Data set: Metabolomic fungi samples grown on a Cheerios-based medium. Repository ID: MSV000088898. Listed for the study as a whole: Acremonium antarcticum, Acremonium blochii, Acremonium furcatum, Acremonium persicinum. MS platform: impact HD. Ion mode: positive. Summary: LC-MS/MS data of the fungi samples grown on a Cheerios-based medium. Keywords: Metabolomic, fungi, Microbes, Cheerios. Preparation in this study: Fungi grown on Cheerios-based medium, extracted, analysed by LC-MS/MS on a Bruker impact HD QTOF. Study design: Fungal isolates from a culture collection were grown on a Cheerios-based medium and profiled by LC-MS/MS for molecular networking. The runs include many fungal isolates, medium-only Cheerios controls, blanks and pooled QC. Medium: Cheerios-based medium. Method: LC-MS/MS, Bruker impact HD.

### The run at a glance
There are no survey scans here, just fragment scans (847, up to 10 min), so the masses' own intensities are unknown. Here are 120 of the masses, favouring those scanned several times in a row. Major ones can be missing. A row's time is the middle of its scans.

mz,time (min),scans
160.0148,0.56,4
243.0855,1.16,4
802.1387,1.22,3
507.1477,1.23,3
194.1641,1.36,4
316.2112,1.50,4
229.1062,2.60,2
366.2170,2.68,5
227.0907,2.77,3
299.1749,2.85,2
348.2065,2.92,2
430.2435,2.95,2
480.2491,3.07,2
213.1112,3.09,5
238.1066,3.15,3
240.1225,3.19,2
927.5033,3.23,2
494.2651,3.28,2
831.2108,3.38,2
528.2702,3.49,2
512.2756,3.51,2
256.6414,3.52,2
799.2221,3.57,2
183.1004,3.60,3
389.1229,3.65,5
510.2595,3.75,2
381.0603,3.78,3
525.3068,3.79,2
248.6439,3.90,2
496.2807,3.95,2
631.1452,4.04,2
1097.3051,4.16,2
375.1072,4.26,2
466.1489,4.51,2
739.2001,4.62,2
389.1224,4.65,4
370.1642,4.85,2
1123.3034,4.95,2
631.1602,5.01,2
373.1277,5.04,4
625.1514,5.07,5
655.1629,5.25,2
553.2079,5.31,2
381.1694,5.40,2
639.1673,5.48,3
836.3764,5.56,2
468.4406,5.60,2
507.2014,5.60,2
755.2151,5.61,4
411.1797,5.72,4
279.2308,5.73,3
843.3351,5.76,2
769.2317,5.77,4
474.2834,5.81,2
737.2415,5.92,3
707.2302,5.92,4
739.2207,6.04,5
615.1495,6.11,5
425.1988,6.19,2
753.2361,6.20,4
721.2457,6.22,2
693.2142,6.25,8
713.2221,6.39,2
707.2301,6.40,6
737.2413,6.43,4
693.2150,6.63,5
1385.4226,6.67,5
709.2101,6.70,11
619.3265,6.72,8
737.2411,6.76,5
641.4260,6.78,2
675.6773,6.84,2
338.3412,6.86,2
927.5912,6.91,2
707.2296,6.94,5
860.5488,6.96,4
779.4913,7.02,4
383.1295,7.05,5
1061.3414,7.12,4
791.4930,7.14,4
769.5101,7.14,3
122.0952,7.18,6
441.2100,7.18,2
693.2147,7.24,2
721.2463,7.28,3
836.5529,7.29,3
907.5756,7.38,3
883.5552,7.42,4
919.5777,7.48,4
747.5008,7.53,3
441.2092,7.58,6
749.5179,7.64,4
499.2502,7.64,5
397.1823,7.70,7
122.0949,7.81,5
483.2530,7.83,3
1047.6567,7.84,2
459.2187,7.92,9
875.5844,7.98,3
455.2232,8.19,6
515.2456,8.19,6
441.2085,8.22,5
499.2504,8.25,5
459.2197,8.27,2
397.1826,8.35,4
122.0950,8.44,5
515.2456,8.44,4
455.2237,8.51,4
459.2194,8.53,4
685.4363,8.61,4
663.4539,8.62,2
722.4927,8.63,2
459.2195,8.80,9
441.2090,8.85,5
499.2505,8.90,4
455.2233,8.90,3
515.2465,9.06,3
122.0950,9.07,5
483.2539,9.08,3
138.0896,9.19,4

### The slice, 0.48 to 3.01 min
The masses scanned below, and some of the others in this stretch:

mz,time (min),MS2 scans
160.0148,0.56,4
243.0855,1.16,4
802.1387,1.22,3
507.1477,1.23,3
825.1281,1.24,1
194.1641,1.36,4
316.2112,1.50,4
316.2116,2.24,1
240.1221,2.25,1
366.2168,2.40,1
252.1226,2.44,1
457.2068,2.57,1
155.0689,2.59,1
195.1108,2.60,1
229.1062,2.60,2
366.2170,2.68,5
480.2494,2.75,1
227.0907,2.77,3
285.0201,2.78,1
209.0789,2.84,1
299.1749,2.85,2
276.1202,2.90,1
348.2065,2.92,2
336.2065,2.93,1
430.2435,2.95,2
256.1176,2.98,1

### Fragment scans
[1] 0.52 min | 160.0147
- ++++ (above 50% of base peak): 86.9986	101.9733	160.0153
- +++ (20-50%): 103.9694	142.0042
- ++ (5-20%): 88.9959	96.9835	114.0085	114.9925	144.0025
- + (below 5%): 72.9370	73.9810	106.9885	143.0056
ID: Probably not a sample metabolite as such: calcium adduct ion, CaC3H8N2O3+. Confidence 0.73.

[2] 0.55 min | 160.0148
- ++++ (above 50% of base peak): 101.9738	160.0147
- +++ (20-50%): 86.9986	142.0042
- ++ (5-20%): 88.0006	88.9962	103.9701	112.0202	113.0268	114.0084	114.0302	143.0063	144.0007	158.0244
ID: Probably not a sample metabolite as such: calcium adduct ion, CaC3H8N2O3+. Confidence 0.73.

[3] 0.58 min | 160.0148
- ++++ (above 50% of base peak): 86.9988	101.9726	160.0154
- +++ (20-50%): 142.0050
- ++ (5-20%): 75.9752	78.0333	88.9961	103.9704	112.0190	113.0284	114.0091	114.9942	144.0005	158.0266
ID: Probably not a sample metabolite as such: calcium adduct ion, CaC3H8N2O3+. Confidence 0.73.

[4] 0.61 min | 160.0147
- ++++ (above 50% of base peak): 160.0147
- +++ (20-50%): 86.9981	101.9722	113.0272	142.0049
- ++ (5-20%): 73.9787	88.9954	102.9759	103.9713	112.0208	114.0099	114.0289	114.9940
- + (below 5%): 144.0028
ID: Probably not a sample metabolite as such: calcium adduct ion, CaC3H8N2O3+. Confidence 0.73.

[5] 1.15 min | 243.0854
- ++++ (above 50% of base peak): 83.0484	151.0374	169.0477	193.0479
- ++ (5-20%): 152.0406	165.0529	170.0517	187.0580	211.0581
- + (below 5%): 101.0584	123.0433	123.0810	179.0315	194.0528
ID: Ion C11H15O6+, likely [M+H]+ of C11H14O6; structure open. Confidence 0.95.
Peak assignments: 83.0484 C5H7O+ (C6H8O5 lost) | 151.0374 C8H7O3+ (C3H8O3 lost) | 165.0529 C9H9O3+ (C2H6O3 lost) | 193.0479 C10H9O4+ | 211.0581 C10H11O5+ (CH4O lost)

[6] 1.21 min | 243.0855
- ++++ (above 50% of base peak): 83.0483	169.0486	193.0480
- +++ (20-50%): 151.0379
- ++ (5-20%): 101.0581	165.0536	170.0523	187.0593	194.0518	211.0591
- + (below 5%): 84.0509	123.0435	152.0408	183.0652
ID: Ion C11H15O6+, likely [M+H]+ of C11H14O6; structure open. Confidence 0.95.
Peak assignments: 83.0483 C5H7O+ (C6H8O5 lost) | 151.0379 C8H7O3+ (C3H8O3 lost) | 165.0536 C9H9O3+ (C2H6O3 lost) | 169.0486 C8H9O4+ (C3H6O2 lost) | 187.0593 C8H11O5+ (C3H4O lost) | 193.0480 C10H9O4+ | 211.0591 C10H11O5+ (CH4O lost)

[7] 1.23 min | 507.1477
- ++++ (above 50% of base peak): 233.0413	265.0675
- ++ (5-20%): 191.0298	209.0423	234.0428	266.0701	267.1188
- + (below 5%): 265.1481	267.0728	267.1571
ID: Elutes with scan 5, and the two masses fit one molecule, C11H14O6, as [M+H]+ there and [2M+Na]+ here. The ion is then C22H28NaO12+.
Peak assignments: 191.0298 C8H8NaO4+ | 233.0413 C10H10NaO5+ | 265.0675 C11H14NaO6+ | 267.1188 C12H20NaO5+

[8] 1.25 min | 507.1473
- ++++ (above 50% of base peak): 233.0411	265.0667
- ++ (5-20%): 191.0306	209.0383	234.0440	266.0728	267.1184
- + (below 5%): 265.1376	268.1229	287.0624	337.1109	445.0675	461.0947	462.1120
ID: Comes out with scan 5, and together they fit one molecule, C11H14O6, as [M+H]+ there and [2M+Na]+ here. The ion is then C22H28NaO12+.
Peak assignments: 191.0306 C8H8NaO4+ | 233.0411 C10H10NaO5+ | 265.0667 C11H14NaO6+

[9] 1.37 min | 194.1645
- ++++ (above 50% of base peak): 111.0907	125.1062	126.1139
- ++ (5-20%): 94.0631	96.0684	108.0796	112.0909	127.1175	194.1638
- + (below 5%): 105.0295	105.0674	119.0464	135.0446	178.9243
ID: Ion formula C11H20N3+; adduct and structure open. Confidence 0.99.
Peak assignments: 108.0796 C7H10N+ (C4H10N2 lost) | 111.0907 C6H11N2+ (C5H9N lost) | 125.1062 C7H13N2+ (C4H7N lost) | 194.1638 C11H20N3+ precursor

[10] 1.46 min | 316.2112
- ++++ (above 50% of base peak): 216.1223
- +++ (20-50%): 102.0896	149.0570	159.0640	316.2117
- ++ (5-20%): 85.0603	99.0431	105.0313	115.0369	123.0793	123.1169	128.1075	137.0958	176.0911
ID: Tentatively COC(=O)CCC(=O)OCCN1C(C)(C)CC(O)CC1(C)C (C16H29NO5, [M+H]+). Confidence 0.52.
Ranked candidates for C16H29NO5 [M+H]+: 52% COC(=O)CCC(=O)OCCN1C(C)(C)CC(O)CC1(C)C | 6% C=C(CC(=O)OC)OOCCN1C(C)(C)CC(O)CC1(C)C | 3% COC(=O)CCC(=O)OCCN1C(C)(C)CCC(O)C1(C)C | 39% something else
Peak assignments: 99.0431 C5H7O2+ | 123.0793 C8H11O+ (C8H19NO4 lost) | 123.1169 C9H15+ (C7H15NO5 lost) | 128.1075 C7H14NO+ (C9H16O4 lost) | 137.0958 C9H13O+ (C7H17NO4 lost) | 159.0640 C7H11O4+ (C9H19NO lost) | 176.0911 C7H14NO4+ (C9H16O lost) | 216.1223 C10H18NO4+ (C6H12O lost) | 316.2117 C16H30NO5+ precursor

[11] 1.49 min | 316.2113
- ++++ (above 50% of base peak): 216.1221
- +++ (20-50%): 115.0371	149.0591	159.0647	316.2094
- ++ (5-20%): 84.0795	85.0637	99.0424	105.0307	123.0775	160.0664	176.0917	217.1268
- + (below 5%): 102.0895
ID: Tentatively COC(=O)CCC(=O)OCCN1C(C)(C)CC(O)CC1(C)C (C16H29NO5, [M+H]+). Confidence 0.53.
Ranked candidates for C16H29NO5 [M+H]+: 53% COC(=O)CCC(=O)OCCN1C(C)(C)CC(O)CC1(C)C | 6% C=C(CC(=O)OC)OOCCN1C(C)(C)CC(O)CC1(C)C | 3% COC(=O)CCC(=O)OCCN1C(C)(C)CCC(O)C1(C)C | 38% something else
Peak assignments: 84.0795 C5H10N+ | 85.0637 C5H9O+ | 149.0591 C9H9O2+ | 159.0647 C7H11O4+ (C9H19NO lost) | 176.0917 C7H14NO4+ (C9H16O lost) | 216.1221 C10H18NO4+ (C6H12O lost) | 316.2094 C16H30NO5+ precursor

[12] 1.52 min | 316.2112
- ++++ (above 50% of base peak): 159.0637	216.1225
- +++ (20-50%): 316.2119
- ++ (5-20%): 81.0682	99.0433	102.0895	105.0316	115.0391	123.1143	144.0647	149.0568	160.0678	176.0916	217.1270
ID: Tentatively COC(=O)CCC(=O)OCCN1C(C)(C)CC(O)CC1(C)C (C16H29NO5, [M+H]+). Confidence 0.52.
Ranked candidates for C16H29NO5 [M+H]+: 52% COC(=O)CCC(=O)OCCN1C(C)(C)CC(O)CC1(C)C | 6% C=C(CC(=O)OC)OOCCN1C(C)(C)CC(O)CC1(C)C | 3% COC(=O)CCC(=O)OCCN1C(C)(C)CCC(O)C1(C)C | 39% something else
Peak assignments: 99.0433 C5H7O2+ | 115.0391 C5H7O3+ | 144.0647 C6H10NO3+ (C10H20O2 lost) | 159.0637 C7H11O4+ (C9H19NO lost) | 176.0916 C7H14NO4+ (C9H16O lost) | 216.1225 C10H18NO4+ (C6H12O lost) | 316.2119 C16H30NO5+ precursor

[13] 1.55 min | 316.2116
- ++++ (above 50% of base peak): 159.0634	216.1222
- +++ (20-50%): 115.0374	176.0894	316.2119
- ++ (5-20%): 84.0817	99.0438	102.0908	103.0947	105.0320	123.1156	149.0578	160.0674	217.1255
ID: Tentatively COC(=O)CCC(=O)OCCN1C(C)(C)CC(O)CC1(C)C (C16H29NO5, [M+H]+). Confidence 0.53.
Ranked candidates for C16H29NO5 [M+H]+: 53% COC(=O)CCC(=O)OCCN1C(C)(C)CC(O)CC1(C)C | 6% C=C(CC(=O)OC)OOCCN1C(C)(C)CC(O)CC1(C)C | 3% COC(=O)CCC(=O)OCCN1C(C)(C)CCC(O)C1(C)C | 38% something else
Peak assignments: 84.0817 C5H10N+ | 99.0438 C5H7O2+ | 102.0908 C5H12NO+ | 105.0320 C7H5O+ | 115.0374 C5H7O3+ | 123.1156 C9H15+ (C7H15NO5 lost) | 216.1222 C10H18NO4+ (C6H12O lost) | 316.2119 C16H30NO5+ precursor

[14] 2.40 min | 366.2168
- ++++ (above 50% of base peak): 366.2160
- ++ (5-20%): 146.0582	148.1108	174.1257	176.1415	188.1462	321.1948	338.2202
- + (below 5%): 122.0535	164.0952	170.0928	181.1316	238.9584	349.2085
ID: Best ion formula, uncertain: C22H28N3O2+. Confidence 0.70.
Peak assignments: 148.1108 C10H14N+ | 170.0928 C7H12N3O2+ (C15H16 lost) | 176.1415 C12H18N+ (C10H10N2O2 lost) | 181.1316 C10H17N2O+ (C12H11NO lost) | 321.1948 C21H25N2O+ (CH3NO lost) | 338.2202 C21H28N3O+ (CO lost) | 366.2160 C22H28N3O2+ precursor

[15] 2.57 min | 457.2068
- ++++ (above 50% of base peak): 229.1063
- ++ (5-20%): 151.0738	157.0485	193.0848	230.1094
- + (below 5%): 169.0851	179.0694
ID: Ion C22H33O10+, likely [2M+H]+ of C11H16O5; structure open. Another ion of the same compound would help confirm this. Confidence 0.89.
Peak assignments: 151.0738 C9H11O2+ | 157.0485 C7H9O4+ | 193.0848 C11H13O3+ | 229.1063 C11H17O5+

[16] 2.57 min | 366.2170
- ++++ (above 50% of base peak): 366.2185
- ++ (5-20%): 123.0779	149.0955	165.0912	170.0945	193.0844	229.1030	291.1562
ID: Ion C22H28N3O2+, likely [M+H]+ of C22H27N3O2; structure open. A better scan would help confirm this. Confidence 0.85.
Peak assignments: 149.0955 C10H13O+ | 165.0912 C10H13O2+ | 366.2185 C22H28N3O2+ precursor

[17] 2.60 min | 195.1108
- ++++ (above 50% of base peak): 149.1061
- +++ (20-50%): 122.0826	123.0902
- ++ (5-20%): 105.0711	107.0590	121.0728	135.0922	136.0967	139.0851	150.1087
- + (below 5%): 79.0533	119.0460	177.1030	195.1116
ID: Ion C10H15N2O2+, likely [M+H]+ of C10H14N2O2; structure open. Confidence 0.90.
Peak assignments: 107.0590 C6H7N2+ (C4H8O2 lost) | 123.0902 C7H11N2+ (C3H4O2 lost) | 135.0922 C8H11N2+ (C2H4O2 lost) | 139.0851 C7H11N2O+ (C3H4O lost) | 149.1061 C9H13N2+ (CH2O2 lost) | 195.1116 C10H15N2O2+ precursor

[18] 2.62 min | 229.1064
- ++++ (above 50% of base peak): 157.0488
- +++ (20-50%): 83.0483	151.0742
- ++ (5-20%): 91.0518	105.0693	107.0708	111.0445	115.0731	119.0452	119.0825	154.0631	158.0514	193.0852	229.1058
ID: Elutes with scan 15, and the two masses fit one molecule, C11H16O5, as [2M+H]+ there and [M+H]+ here. That would make the ion C11H17O5+.
Ranked candidates for C11H16O5 [M+H]+: 15% CCC(C)(O)c1oc(=O)cc(OC)c1CO (in silico) | 85% something else
Peak assignments: 83.0483 C5H7O+ (C6H10O4 lost) | 105.0693 C8H9+ (C3H8O5 lost) | 107.0708 C4H11O3+ (C7H6O2 lost) | 111.0445 C6H7O2+ (C5H10O3 lost) | 151.0742 C9H11O2+ (C2H6O3 lost) | 157.0488 C7H9O4+ (C4H8O lost) | 193.0852 C11H13O3+ (2 H2O lost) | 229.1058 C11H17O5+ precursor

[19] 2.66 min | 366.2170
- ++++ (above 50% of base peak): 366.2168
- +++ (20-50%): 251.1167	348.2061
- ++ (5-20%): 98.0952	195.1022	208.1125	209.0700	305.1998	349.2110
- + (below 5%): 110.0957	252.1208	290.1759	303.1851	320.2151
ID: Ion C22H28N3O2+, likely [M+H]+ of C22H27N3O2; structure open. Confidence 0.95.
Peak assignments: 98.0952 C6H12N+ | 110.0957 C7H12N+ | 208.1125 C15H14N+ (C7H14N2O2 lost) | 209.0700 C13H9N2O+ (C9H19NO lost) | 251.1167 C16H15N2O+ (C6H13NO lost) | 303.1851 C21H23N2+ (CH5NO2 lost) | 305.1998 C21H25N2+ (CH3NO2 lost) | 348.2061 C22H26N3O+ (H2O lost) | 366.2168 C22H28N3O2+ precursor

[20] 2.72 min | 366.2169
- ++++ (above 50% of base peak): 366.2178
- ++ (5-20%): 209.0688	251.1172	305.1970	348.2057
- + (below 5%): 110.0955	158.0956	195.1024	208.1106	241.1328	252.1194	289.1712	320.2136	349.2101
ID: Ion C22H28N3O2+, likely [M+H]+ of C22H27N3O2; structure open. Confidence 0.93.
Peak assignments: 110.0955 C7H12N+ | 158.0956 C11H12N+ | 208.1106 C15H14N+ (C7H14N2O2 lost) | 209.0688 C13H9N2O+ (C9H19NO lost) | 241.1328 C15H17N2O+ (C7H11NO lost) | 251.1172 C16H15N2O+ (C6H13NO lost) | 289.1712 C20H21N2+ (C2H7NO2 lost) | 320.2136 C21H26N3+ (CH2O2 lost) | 348.2057 C22H26N3O+ (H2O lost) | 366.2178 C22H28N3O2+ precursor

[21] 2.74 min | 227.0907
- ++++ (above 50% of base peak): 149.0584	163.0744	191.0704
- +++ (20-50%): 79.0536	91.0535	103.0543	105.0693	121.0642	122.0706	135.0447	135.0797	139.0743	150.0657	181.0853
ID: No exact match. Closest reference: 6-hydroxy-8-methoxy-3-methyl-3,4-dihydroisocoumarin, COc1cc(O)cc2c1C(=O)OC(C)C2 ([M+H]+ 209.0808), shifted by +18.0106 (+H2O). That gives C11H15O5+. Treat the relationship as a lead only.
Peak assignments: 79.0536 C6H7+ (C5H8O5 lost) | 91.0535 C7H7+ (C4H8O5 lost) | 103.0543 C8H7+ (C3H8O5 lost) | 105.0693 C8H9+ (C3H6O5 lost) | 121.0642 C8H9O+ (C3H6O4 lost) | 135.0447 C8H7O2+ (C3H8O3 lost) | 135.0797 C9H11O+ (C2H4O4 lost) | 139.0743 C8H11O2+ (C3H4O3 lost) | 149.0584 C9H9O2+ (C2H6O3 lost) | 163.0744 C10H11O2+ (CH2O2 + H2O lost) | 181.0853 C10H13O3+ (CH2O2 lost) | 191.0704 C11H11O3+ (2 H2O lost)

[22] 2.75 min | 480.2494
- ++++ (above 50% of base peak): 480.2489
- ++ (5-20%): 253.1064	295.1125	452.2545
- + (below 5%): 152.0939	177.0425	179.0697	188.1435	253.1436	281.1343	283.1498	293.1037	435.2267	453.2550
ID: Precursor loses CO to 452.2545, CH3NO to 435.2267. Formula candidates: C27H34N3O5+, score 0.22. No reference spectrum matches.

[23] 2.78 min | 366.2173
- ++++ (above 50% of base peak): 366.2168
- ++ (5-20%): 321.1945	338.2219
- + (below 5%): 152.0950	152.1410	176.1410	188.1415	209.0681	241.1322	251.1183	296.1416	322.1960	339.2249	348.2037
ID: Ion C22H28N3O2+, likely [M+H]+ of C22H27N3O2; structure open. Confidence 0.94.
Peak assignments: 188.1415 C13H18N+ (C9H10N2O2 lost) | 241.1322 C15H17N2O+ (C7H11NO lost) | 251.1183 C16H15N2O+ (C6H13NO lost) | 321.1945 C21H25N2O+ (CH3NO lost) | 338.2219 C21H28N3O+ (CO lost) | 348.2037 C22H26N3O+ (H2O lost) | 366.2168 C22H28N3O2+ precursor

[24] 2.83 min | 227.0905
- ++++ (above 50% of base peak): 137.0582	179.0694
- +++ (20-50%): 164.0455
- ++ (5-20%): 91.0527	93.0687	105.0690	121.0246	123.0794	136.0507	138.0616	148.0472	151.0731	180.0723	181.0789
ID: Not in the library, but it fragments like 2-(2-acetyl-3-hydroxy-5-methoxyphenyl)acetic acid (COc1cc(O)c(C(C)=O)c(CC(=O)O)c1) offset by +2.0157 = +H2. That gives C11H14O5 ([M+H]+). Probably two more hydrogens (a reduced form); the site is not known. The link is tentative.
Peak assignments: 91.0527 C7H7+ (C4H8O5 lost) | 93.0687 C7H9+ (C4H6O5 lost) | 105.0690 C8H9+ (C3H6O5 lost) | 123.0794 C8H11O+ (C3H4O4 lost) | 137.0582 C8H9O2+ (C3H6O3 lost) | 179.0694 C10H11O3+ (CH4O2 lost)

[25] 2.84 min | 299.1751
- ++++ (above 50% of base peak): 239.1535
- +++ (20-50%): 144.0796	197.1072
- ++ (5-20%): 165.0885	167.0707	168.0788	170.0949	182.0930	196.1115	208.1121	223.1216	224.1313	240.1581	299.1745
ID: [M+H]+ of C18H22N2O2. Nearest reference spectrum Roquefortine A, CC(=O)OC1C(C)CN(C)C2Cc3c[nH]c4cccc(c34)C12; the fit is partial, so an isomer is as likely. (Alkaloids and derivatives / Ergoline and derivatives).
Peak assignments: 144.0796 C10H10N+ (C8H13NO2 lost) | 170.0949 C12H12N+ (C6H11NO2 lost) | 196.1115 C14H14N+ (C4H9NO2 lost) | 197.1072 C13H13N2+ (C5H10O2 lost) | 208.1121 C15H14N+ (C3H9NO2 lost) | 223.1216 C15H15N2+ (C3H8O2 lost) | 239.1535 C16H19N2+ (C2H4O2 lost) | 299.1745 C18H23N2O2+ precursor

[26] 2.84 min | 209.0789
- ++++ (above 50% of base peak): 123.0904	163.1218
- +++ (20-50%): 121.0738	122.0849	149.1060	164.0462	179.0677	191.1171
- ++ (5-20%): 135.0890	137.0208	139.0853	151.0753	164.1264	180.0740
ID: Best ion formula, uncertain: C11H13O4+. A better scan would help confirm this. Some main peaks are unassigned, so the spectrum may be mixed.

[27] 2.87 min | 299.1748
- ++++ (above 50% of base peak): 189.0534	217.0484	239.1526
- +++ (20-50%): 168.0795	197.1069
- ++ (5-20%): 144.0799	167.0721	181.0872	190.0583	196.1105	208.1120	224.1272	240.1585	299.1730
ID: Best ion formula, uncertain: C18H23N2O2+. Some main peaks are unassigned, so the spectrum may be mixed.

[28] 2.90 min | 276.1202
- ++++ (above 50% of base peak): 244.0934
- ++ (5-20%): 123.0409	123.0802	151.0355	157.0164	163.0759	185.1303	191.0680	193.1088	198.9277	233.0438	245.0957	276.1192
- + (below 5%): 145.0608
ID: Best ion formula, uncertain: C13H19NNaO4+. Confidence 0.79.
Peak assignments: 123.0802 C8H11O+ (C5H8NNaO3 lost) | 145.0608 C8H10NaO+ (C5H9NO3 lost) | 151.0355 C6H8NaO3+ (C7H11NO lost) | 163.0759 C10H11O2+ (C3H8NNaO2 lost) | 191.0680 C9H12NaO3+ (C4H7NO lost) | 244.0934 C12H15NNaO3+ (CH4O lost) | 276.1192 C13H19NNaO4+ precursor

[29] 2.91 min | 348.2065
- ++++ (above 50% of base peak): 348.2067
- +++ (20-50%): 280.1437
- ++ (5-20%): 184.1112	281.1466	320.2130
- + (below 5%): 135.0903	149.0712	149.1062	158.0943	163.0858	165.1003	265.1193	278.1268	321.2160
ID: Best ion formula, uncertain: C22H26N3O+. Confidence 0.51.
Peak assignments: 135.0903 C8H11N2+ | 149.1062 C9H13N2+ (C13H13NO lost) | 184.1112 C13H14N+ (C9H12N2O lost) | 280.1437 C17H18N3O+ (C5H8 lost) | 320.2130 C21H26N3+ (CO lost) | 348.2067 C22H26N3O+ precursor

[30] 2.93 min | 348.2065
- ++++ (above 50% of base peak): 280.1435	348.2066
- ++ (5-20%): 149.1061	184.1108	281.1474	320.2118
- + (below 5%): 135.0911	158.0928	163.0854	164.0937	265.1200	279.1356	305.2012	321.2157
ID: Best ion formula, uncertain: C22H26N3O+. Confidence 0.51.
Peak assignments: 135.0911 C8H11N2+ | 149.1061 C9H13N2+ (C13H13NO lost) | 184.1108 C13H14N+ (C9H12N2O lost) | 280.1435 C17H18N3O+ (C5H8 lost) | 320.2118 C21H26N3+ (CO lost) | 348.2066 C22H26N3O+ precursor

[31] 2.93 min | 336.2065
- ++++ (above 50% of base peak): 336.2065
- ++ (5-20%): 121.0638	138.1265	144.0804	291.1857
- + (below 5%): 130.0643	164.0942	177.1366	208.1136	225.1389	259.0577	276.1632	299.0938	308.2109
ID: Best ion formula, uncertain: C21H26N3O+. A better scan would help confirm this. Confidence 0.65.
Ranked candidates for C21H25N3O [M+H]+: 15% CC1(C)c2[nH]c3ccccc3c2CC23CN4CCCC4(CC21)C(=O)N3 | 85% something else
Peak assignments: 121.0638 C8H9O+ | 130.0643 C9H8N+ | 138.1265 C9H16N+ (C12H10N2O lost) | 144.0804 C10H10N+ (C11H16N2O lost) | 225.1389 C15H17N2+ (C6H9NO lost) | 291.1857 C20H23N2+ (CH3NO lost) | 308.2109 C20H26N3+ (CO lost) | 336.2065 C21H26N3O+ precursor

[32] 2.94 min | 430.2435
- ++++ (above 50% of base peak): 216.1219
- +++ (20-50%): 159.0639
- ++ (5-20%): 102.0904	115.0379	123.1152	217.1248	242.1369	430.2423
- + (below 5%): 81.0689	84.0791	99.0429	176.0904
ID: Likely COC(=O)CCC(=O)OCCN1C(C)(C)CC(OC(=O)CCC(=O)OC)CC1(C)C (C21H35NO8, [M+H]+). Confidence 0.78. Likely class: Carboxylic acids and derivatives.
Ranked candidates for C21H35NO8 [M+H]+: 78% COC(=O)CCC(=O)OCCN1C(C)(C)CC(OC(=O)CCC(=O)OC)CC1(C)C | 22% something else
Peak assignments: 102.0904 C5H12NO+ | 115.0379 C5H7O3+ (piece *C(=O)CCC(=O)OC) | 123.1152 C9H15+ | 159.0639 C7H11O4+ (piece *CCOC(=O)CCC(=O)OC) | 216.1219 C10H18NO4+ | 242.1369 C12H20NO4+ (C9H16O4 lost) | 430.2423 C21H36NO8+ precursor

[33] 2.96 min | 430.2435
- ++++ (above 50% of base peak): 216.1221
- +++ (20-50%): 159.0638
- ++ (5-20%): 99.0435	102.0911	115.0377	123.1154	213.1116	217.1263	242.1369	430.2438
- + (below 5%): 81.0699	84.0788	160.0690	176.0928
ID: Likely COC(=O)CCC(=O)OCCN1C(C)(C)CC(OC(=O)CCC(=O)OC)CC1(C)C (C21H35NO8, [M+H]+). Confidence 0.78. Likely class: Carboxylic acids and derivatives.
Ranked candidates for C21H35NO8 [M+H]+: 78% COC(=O)CCC(=O)OCCN1C(C)(C)CC(OC(=O)CCC(=O)OC)CC1(C)C | 22% something else
Peak assignments: 99.0435 C5H7O2+ | 102.0911 C5H12NO+ | 115.0377 C5H7O3+ (piece *C(=O)CCC(=O)OC) | 123.1154 C9H15+ | 159.0638 C7H11O4+ (piece *CCOC(=O)CCC(=O)OC) | 213.1116 C11H17O4+ | 216.1221 C10H18NO4+ | 242.1369 C12H20NO4+ (C9H16O4 lost) | 430.2438 C21H36NO8+ precursor

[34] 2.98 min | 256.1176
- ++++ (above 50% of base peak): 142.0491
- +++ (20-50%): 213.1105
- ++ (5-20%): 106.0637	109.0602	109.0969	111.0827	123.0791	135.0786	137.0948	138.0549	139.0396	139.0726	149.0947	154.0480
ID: Best ion formula, uncertain: C12H18NO5+. Confidence 0.57.
Peak assignments: 106.0637 C7H8N+ (C5H10O5 lost) | 123.0791 C8H11O+ (C4H7NO4 lost) | 137.0948 C9H13O+ (C3H5NO4 lost) | 138.0549 C7H8NO2+ (C5H10O3 lost) | 139.0396 C7H7O3+ (C5H11NO2 lost) | 142.0491 C6H8NO3+ (C6H10O2 lost) | 149.0947 C10H13O+ (C2H5NO4 lost) | 213.1105 C11H17O4+ (HNCO lost)

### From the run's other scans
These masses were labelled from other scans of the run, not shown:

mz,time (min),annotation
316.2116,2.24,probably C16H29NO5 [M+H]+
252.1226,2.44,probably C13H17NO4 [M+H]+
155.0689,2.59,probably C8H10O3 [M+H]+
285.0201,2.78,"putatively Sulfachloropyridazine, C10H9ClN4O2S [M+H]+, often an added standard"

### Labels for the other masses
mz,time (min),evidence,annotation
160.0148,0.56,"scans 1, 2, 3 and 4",probably a calcium adduct ion
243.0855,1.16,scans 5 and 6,probably C11H14O6 [M+H]+
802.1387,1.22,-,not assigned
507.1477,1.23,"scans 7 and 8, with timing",probably [2M+Na]+ of the molecule that gives 243.0855 (C11H14O6)
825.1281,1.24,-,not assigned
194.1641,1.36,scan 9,C11H20N3+
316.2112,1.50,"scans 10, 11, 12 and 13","tentatively COC(=O)CCC(=O)OCCN1C(C)(C)CC(O)CC1(C)C, C16H29NO5 [M+H]+, usually a lab contaminant"
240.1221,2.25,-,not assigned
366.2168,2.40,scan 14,tentatively C22H28N3O2+
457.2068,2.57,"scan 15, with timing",probably [2M+H]+ of the molecule that gives 229.1062 (C11H16O5)
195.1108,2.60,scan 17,probably C10H14N2O2 [M+H]+
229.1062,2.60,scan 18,probably C11H16O5 [M+H]+
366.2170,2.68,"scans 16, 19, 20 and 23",probably C22H27N3O2 [M+H]+
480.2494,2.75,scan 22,not assigned
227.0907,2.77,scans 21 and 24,probably C11H14O5 [M+H]+
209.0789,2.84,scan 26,tentatively C11H13O4+ (the spectrum may be mixed)
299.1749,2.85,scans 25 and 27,"tentatively Roquefortine A or an isomer, C18H22N2O2 [M+H]+"
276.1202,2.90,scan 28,tentatively C13H19NNaO4+
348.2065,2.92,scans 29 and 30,tentatively C22H26N3O+
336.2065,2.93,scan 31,tentatively C21H26N3O+
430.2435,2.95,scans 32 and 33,"likely COC(=O)CCC(=O)OCCN1C(C)(C)CC(OC(=O)CCC(=O)OC)CC1(C)C, C21H35NO8 [M+H]+, usually a lab contaminant"
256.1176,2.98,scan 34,tentatively C12H18NO5+

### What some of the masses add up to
- At 1.16 min, 2 masses probably come from one molecule, C11H14O6: 243.0855 [M+H]+ and 507.1477 [2M+Na]+.
- At 2.60 min, 2 masses probably come from one molecule, C11H16O5: 229.1062 [M+H]+ and 457.2068 [2M+H]+.